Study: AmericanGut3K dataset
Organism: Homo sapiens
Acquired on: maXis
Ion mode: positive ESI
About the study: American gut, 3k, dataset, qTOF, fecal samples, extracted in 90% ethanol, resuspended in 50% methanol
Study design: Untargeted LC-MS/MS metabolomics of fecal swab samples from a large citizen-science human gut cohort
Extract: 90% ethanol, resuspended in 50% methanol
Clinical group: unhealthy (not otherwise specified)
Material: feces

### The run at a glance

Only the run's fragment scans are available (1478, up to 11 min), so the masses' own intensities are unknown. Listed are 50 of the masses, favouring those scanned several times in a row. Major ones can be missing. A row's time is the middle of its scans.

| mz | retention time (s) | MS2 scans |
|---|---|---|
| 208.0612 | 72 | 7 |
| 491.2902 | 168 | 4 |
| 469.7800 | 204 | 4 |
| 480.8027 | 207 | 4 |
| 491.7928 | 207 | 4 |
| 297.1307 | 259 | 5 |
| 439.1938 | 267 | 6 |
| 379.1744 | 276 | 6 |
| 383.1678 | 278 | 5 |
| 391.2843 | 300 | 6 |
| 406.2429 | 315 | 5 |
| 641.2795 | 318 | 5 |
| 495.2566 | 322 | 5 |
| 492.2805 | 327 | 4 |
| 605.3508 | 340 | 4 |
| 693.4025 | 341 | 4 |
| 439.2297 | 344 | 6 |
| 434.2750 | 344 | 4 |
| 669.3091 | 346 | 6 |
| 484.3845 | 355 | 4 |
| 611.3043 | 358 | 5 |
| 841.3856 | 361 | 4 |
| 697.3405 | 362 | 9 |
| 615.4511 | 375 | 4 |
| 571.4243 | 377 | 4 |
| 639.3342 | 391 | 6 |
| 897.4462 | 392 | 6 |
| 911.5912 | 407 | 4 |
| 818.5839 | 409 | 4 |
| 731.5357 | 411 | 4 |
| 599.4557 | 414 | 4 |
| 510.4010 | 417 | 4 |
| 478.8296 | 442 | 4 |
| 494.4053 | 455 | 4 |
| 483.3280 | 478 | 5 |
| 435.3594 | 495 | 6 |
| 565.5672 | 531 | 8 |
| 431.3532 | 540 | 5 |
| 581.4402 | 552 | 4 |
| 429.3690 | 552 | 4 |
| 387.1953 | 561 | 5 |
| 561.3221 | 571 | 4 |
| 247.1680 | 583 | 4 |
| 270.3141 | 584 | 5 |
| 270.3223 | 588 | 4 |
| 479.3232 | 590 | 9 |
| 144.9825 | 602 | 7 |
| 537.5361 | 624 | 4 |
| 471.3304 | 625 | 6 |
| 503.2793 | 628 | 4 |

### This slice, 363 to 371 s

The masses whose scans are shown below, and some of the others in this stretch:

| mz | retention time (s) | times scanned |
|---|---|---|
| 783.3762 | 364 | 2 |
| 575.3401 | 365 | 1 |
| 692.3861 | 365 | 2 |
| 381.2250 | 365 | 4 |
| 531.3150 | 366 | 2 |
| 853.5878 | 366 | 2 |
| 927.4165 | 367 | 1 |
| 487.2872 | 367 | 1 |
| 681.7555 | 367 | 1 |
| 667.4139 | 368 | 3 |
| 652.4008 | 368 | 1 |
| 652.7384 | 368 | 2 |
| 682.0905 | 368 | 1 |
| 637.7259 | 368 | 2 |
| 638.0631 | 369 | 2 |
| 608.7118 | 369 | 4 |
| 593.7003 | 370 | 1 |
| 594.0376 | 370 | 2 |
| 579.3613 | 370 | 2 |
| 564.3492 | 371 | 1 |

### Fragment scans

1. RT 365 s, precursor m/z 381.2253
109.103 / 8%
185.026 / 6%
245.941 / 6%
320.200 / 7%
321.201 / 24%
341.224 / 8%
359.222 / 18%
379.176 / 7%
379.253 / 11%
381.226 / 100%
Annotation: Ion formula probably C19H34NaO6+. This scan alone may not settle the call.

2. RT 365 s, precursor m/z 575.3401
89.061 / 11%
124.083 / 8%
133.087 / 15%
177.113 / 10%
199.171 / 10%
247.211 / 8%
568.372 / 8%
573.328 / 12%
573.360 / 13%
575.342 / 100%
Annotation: Ion formula probably C29H51O11+. This scan alone may not settle the call.

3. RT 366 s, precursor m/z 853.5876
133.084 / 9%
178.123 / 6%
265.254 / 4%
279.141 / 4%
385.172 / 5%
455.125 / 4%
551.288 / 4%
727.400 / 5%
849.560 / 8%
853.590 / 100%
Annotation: Ion formula probably C42H86NaO15+. This ion alone may not settle the call.

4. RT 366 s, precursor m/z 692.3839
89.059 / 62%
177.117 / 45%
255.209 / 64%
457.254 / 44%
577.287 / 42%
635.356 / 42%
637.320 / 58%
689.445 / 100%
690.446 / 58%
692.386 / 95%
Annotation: Ion formula probably C33H58NO14+. This scan alone may not settle the call.

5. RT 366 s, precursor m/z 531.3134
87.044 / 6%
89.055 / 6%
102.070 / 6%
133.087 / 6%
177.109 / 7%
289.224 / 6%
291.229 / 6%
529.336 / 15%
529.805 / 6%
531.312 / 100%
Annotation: Small ions: 87.044 C4H7O2+.

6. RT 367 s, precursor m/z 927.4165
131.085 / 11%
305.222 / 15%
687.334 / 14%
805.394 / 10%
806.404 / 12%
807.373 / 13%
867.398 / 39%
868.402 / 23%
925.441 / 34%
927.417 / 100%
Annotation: Precursor loses C2H4O2 to 867.398. Small ions: 131.085 C10H11+.

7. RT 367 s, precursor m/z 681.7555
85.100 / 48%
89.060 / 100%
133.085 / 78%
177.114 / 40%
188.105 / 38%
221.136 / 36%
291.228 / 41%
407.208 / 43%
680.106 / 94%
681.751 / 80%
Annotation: Small ions: 89.060 C4H9O2+, 85.100 C6H13+. Often a marker: 89.060 (polyethylene glycol unit); isomers are possible.

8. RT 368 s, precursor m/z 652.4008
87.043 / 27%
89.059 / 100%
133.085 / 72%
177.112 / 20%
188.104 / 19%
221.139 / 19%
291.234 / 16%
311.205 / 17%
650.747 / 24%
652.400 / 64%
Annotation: Small ions: 89.059 C4H9O2+, 87.043 C4H7O2+. Often a marker: 89.059 (polyethylene glycol unit); isomers are possible.

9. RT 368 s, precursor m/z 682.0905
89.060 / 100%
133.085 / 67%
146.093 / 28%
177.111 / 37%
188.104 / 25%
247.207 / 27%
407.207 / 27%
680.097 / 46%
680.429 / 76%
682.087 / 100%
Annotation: Small ions: 89.060 C4H9O2+. Often a marker: 89.060 (polyethylene glycol unit); isomers are possible.

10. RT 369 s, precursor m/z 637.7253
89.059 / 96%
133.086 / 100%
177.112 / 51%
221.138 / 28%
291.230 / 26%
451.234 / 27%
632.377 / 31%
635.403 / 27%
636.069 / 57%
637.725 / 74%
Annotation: Small ions: 133.086 C6H13O3+, 89.059 C4H9O2+. Often a marker: 133.086 (polyethylene glycol unit), 89.059 (polyethylene glycol unit); isomers are possible.

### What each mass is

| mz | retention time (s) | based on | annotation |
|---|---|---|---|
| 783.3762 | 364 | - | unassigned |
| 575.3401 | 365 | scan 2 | tentatively C29H51O11+ |
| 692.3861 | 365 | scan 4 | tentatively C33H58NO14+ |
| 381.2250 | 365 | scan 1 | tentatively C19H34NaO6+ |
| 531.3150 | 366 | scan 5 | unassigned |
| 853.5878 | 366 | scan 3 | tentatively C42H86NaO15+ |
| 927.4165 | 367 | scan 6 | unassigned |
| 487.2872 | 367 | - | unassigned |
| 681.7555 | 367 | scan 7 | unassigned |
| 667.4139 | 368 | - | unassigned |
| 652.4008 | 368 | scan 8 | unassigned |
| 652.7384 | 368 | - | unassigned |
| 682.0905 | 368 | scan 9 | unassigned |
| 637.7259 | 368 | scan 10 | unassigned |
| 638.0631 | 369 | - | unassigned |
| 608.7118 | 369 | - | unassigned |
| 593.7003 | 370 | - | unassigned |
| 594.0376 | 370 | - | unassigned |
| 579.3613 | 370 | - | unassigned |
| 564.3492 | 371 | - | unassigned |